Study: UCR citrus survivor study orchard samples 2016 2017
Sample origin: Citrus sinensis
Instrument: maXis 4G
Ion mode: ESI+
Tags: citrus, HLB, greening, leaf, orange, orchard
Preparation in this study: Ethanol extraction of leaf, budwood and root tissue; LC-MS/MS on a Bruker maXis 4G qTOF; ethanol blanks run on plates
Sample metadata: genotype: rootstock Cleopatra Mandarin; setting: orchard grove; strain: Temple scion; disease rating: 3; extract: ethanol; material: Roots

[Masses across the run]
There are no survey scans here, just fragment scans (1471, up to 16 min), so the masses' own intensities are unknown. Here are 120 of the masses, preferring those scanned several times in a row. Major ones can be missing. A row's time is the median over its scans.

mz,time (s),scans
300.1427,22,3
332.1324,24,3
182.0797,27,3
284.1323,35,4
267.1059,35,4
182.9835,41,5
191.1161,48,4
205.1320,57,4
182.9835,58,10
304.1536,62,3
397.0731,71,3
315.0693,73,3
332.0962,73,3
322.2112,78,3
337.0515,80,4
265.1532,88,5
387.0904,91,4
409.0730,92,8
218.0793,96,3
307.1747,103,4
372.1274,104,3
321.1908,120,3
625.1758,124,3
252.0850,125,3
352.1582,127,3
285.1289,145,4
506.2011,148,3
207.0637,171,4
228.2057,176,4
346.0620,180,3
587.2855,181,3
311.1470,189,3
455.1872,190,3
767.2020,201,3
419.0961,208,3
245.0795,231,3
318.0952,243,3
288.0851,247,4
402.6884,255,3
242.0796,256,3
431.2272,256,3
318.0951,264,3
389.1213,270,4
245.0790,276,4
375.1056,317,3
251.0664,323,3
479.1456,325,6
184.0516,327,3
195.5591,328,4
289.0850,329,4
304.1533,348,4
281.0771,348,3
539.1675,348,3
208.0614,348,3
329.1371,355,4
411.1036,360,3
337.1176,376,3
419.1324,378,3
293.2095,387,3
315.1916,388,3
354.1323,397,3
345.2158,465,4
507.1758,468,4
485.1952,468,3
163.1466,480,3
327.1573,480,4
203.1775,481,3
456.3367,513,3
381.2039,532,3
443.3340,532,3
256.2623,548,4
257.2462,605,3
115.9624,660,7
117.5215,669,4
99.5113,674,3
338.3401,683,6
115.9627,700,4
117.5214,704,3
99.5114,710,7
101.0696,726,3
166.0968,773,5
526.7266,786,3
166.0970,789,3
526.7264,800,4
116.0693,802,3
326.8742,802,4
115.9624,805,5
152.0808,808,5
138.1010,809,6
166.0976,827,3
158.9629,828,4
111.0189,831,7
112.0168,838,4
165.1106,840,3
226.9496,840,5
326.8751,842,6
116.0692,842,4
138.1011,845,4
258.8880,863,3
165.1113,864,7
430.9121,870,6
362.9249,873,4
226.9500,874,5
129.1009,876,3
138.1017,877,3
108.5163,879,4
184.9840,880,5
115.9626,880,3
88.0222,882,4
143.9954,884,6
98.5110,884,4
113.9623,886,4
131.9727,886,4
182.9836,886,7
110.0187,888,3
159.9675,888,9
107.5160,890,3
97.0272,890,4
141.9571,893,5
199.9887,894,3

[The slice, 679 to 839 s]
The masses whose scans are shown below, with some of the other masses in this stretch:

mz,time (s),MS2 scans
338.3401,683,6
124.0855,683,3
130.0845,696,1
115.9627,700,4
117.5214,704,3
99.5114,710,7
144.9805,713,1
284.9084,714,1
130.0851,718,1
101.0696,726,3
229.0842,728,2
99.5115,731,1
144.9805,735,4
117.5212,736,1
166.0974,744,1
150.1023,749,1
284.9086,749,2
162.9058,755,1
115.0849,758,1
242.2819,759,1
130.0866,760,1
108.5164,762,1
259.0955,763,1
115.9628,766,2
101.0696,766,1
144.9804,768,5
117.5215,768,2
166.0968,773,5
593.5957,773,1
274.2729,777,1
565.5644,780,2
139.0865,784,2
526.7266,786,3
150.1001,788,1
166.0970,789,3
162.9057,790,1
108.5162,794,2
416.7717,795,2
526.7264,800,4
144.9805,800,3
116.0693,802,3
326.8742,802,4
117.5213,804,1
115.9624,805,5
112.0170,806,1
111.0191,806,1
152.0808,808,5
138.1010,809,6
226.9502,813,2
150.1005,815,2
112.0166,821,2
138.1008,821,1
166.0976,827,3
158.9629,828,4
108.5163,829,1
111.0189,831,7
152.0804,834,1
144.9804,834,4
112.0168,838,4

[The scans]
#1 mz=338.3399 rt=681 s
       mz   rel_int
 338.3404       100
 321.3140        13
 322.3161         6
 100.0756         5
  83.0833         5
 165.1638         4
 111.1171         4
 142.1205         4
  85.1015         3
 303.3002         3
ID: Likely the lipid FA 22:1 amide (C22H43NO, [M+H]+).

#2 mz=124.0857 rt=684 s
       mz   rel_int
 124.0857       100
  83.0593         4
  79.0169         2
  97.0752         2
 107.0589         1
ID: The ion is C6H10N3+. This scan alone may not settle the call.
Assigned peaks:
  m/z 83.0593 C4H7N2+
  m/z 97.0752 C5H9N2+
  m/z 107.0589 C6H7N2+
  m/z 124.0857 precursor

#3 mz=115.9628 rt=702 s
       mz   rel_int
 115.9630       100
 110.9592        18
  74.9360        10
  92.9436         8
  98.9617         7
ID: Reads as inorganic or metal-containing ion. This scan alone may not settle the call.

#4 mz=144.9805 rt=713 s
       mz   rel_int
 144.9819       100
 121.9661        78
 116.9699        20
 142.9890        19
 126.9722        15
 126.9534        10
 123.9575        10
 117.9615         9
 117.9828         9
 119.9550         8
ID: Tentative composition C2H7ClO3P+. This scan alone may not settle the call. Much of the strong signal is not assigned to this ion.

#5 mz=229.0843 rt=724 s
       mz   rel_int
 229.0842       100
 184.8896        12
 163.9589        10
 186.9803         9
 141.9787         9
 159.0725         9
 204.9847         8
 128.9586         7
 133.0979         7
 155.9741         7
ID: The ion is C14H13O3+. This scan alone may not settle the call.

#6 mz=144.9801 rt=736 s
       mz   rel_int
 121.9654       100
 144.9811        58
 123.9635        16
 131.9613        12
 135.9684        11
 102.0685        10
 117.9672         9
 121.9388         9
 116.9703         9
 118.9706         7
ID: Reads as inorganic or metal-containing ion.

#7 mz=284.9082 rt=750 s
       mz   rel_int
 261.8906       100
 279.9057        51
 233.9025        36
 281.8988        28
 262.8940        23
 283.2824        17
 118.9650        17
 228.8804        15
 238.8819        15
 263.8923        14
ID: Reads as inorganic or metal-containing ion. This scan alone may not settle the call.

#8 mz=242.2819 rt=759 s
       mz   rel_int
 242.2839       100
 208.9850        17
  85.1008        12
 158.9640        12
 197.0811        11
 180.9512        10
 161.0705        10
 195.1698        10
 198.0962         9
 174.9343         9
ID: Tentative composition C16H36N+. This scan alone may not settle the call.

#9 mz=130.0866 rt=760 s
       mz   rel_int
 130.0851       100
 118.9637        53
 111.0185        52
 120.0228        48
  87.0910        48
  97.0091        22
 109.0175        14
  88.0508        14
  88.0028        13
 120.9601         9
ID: Tentative composition C6H12NO2+. Much of the strong signal is not assigned to this ion.

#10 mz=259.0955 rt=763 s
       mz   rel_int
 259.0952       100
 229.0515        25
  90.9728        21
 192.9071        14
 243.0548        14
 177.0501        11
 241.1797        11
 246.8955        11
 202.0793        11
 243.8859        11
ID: Tentative composition C15H15O4+. This scan alone may not settle the call.

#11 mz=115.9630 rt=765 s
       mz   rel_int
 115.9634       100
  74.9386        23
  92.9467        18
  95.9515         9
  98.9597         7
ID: Reads as inorganic or metal-containing ion. This scan alone may not settle the call.

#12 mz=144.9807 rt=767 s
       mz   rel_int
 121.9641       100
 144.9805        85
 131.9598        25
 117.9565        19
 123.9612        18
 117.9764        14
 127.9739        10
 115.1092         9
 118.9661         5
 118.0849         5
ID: Reads as inorganic or metal-containing ion.

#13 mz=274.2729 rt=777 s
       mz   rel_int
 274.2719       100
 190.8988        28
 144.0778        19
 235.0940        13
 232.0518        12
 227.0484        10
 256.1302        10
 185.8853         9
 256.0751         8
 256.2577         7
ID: Tentative composition C16H36NO2+. This scan alone may not settle the call.

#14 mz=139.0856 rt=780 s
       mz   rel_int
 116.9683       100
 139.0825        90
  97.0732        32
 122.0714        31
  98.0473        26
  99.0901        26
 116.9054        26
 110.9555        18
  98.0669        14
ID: Tentative composition C7H11N2O+. This scan alone may not settle the call.

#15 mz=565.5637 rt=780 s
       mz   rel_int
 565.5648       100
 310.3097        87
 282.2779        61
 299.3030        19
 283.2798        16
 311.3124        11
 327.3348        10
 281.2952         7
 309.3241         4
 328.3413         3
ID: Likely N-[2-(hexadecanoylamino)ethyl]octadecanamide, CCCCCCCCCCCCCCCCCC(=O)NCCNC(=O)CCCCCCCCCCCCCCC or a close isomer (C36H72N2O2, [M+H]+). Likely class: Fatty Acyls.
Assigned peaks:
  m/z 281.2952 C18H37N2+
  m/z 282.2779 C18H36NO+
  m/z 299.3030 C18H39N2O+
  m/z 309.3241 C20H41N2+
  m/z 310.3097 C20H40NO+
  m/z 327.3348 C20H43N2O+
  m/z 565.5648 precursor

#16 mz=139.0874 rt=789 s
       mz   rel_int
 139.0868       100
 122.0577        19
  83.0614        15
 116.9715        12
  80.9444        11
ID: Tentative composition C7H11N2O+. This scan alone may not settle the call.

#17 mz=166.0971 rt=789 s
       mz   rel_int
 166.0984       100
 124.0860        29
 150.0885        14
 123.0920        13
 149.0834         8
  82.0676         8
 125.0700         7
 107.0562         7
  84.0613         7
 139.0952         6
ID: The ion is C8H12N3O+. This scan alone may not settle the call.

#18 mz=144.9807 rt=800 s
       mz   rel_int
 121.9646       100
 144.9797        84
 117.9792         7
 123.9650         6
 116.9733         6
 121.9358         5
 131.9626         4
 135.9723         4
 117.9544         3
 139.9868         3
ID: Reads as inorganic or metal-containing ion.

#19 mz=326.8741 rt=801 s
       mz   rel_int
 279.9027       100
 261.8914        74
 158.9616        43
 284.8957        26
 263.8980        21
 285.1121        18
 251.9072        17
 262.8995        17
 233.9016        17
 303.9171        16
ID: Reads as inorganic or metal-containing ion. This scan alone may not settle the call.

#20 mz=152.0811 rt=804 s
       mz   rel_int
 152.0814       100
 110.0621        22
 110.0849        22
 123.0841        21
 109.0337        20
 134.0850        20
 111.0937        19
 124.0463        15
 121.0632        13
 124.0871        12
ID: Tentative composition C7H10N3O+. This scan alone may not settle the call.

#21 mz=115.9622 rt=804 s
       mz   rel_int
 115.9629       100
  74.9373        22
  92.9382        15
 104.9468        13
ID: Reads as inorganic or metal-containing ion. This scan alone may not settle the call.

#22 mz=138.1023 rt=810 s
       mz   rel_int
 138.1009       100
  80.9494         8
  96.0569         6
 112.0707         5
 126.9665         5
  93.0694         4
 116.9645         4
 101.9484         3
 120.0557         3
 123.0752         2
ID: Tentative composition C7H12N3+.

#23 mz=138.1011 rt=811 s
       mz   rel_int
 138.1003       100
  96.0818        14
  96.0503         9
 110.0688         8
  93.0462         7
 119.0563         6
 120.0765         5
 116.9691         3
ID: Neutral losses: C2H4 to 110.0688.

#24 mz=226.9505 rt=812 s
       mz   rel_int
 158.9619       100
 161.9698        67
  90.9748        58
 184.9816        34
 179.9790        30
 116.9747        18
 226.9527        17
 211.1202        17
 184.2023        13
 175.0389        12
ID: Reads as salt cluster ion.

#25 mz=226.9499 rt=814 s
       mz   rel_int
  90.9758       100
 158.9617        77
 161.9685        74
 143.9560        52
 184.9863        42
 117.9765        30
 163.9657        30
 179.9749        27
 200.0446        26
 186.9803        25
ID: Reads as salt cluster ion.

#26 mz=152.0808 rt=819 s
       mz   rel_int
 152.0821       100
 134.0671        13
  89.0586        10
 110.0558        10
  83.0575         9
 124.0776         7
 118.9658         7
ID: Tentative composition C7H10N3O+. This scan alone may not settle the call.

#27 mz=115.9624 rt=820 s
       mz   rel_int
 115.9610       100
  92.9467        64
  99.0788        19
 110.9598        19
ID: Reads as inorganic or metal-containing ion.

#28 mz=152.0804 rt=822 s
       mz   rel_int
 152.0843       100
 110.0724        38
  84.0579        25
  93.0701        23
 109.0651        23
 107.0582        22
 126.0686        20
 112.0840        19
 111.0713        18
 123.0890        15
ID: Tentative composition C7H10N3O+. This scan alone may not settle the call.

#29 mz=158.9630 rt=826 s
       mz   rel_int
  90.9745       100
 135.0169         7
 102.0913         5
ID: Reads as salt cluster ion. This scan alone may not settle the call.

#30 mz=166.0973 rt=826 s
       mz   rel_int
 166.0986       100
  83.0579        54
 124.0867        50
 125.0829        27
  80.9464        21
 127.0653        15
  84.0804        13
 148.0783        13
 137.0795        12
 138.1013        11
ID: Tentative composition C8H12N3O+. This scan alone may not settle the call.

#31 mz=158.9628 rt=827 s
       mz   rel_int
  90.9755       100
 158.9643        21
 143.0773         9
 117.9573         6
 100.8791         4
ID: Reads as salt cluster ion. This scan alone may not settle the call.

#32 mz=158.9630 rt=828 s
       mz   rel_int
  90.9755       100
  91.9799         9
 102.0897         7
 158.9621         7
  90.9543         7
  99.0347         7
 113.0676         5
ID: Reads as salt cluster ion.

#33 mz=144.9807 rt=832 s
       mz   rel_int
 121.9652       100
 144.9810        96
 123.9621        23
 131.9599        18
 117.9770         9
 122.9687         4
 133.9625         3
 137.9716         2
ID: Reads as inorganic or metal-containing ion.

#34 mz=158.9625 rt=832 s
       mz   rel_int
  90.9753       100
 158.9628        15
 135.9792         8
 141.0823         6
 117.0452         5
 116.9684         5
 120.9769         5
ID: Reads as salt cluster ion. This scan alone may not settle the call.

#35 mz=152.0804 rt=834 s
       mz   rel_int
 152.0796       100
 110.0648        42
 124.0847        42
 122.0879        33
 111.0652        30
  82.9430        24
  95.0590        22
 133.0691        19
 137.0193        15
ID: Tentative composition C7H10N3O+. This scan alone may not settle the call.

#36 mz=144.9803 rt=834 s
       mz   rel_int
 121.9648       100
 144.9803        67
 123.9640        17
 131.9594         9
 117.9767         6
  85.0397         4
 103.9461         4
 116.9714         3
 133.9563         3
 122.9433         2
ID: Reads as inorganic or metal-containing ion.

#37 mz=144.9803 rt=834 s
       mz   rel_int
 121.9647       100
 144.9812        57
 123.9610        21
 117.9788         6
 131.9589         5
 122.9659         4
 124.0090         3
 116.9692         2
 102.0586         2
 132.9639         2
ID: Reads as inorganic or metal-containing ion.

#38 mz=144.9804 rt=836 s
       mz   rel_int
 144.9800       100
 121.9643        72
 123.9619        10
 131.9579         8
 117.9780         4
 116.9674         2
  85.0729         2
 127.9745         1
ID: Reads as inorganic or metal-containing ion.

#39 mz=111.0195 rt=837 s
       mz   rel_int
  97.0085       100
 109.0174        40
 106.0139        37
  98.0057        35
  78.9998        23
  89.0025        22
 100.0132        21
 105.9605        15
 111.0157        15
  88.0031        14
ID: Tentative composition C2H8O3P+. This scan alone may not settle the call.

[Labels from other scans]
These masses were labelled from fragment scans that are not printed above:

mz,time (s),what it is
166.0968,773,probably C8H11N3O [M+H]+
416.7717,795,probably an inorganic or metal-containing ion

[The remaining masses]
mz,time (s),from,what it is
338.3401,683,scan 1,"likely FA 22:1 amide, C22H43NO [M+H]+, usually a lab contaminant"
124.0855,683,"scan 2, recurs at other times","probably C6H10N3+ (perhaps background, or a peak's tail)"
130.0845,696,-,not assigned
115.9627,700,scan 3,probably an inorganic or metal-containing ion
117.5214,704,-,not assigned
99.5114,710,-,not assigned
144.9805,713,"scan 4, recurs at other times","tentatively C2H7ClO3P+ (the spectrum may be mixed) (perhaps background, or a peak's tail)"
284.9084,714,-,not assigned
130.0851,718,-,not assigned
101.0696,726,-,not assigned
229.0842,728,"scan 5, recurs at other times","probably C14H13O3+ (perhaps background, or a peak's tail)"
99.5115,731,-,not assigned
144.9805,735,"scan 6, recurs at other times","probably an inorganic or metal-containing ion (perhaps background, or a peak's tail)"
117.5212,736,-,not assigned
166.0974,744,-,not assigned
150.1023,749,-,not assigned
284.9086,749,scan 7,probably an inorganic or metal-containing ion
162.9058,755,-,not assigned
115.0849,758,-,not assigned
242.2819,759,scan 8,tentatively C16H36N+
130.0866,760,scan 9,tentatively C6H12NO2+ (the spectrum may be mixed)
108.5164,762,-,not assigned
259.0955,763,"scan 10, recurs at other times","tentatively C15H15O4+ (perhaps background, or a peak's tail)"
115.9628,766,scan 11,probably an inorganic or metal-containing ion
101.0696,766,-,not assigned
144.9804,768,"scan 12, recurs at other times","probably an inorganic or metal-containing ion (perhaps background, or a peak's tail)"
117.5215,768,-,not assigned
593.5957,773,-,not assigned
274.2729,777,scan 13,tentatively C16H36NO2+
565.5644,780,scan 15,"likely N-[2-(hexadecanoylamino)ethyl]octadecanamide or an isomer, C36H72N2O2 [M+H]+, usually a lab contaminant"
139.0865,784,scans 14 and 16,tentatively C7H11N2O+
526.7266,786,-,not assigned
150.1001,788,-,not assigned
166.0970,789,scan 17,probably C8H12N3O+
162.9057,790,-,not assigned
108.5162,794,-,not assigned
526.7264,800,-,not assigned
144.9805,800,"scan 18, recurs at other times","probably an inorganic or metal-containing ion (perhaps background, or a peak's tail)"
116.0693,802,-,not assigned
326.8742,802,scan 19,probably an inorganic or metal-containing ion
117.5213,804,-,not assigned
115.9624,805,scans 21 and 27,probably an inorganic or metal-containing ion
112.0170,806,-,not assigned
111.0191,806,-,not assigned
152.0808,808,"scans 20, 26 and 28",tentatively C7H10N3O+
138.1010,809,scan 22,tentatively C7H12N3+
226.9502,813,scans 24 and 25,probably a salt cluster ion
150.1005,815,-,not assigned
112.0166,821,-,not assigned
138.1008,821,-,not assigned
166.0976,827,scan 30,tentatively C8H12N3O+
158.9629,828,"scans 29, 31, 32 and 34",probably a salt cluster ion
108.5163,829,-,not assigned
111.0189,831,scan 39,tentatively C2H8O3P+
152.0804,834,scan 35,tentatively C7H10N3O+
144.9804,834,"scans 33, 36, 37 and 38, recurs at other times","probably an inorganic or metal-containing ion (perhaps background, or a peak's tail)"
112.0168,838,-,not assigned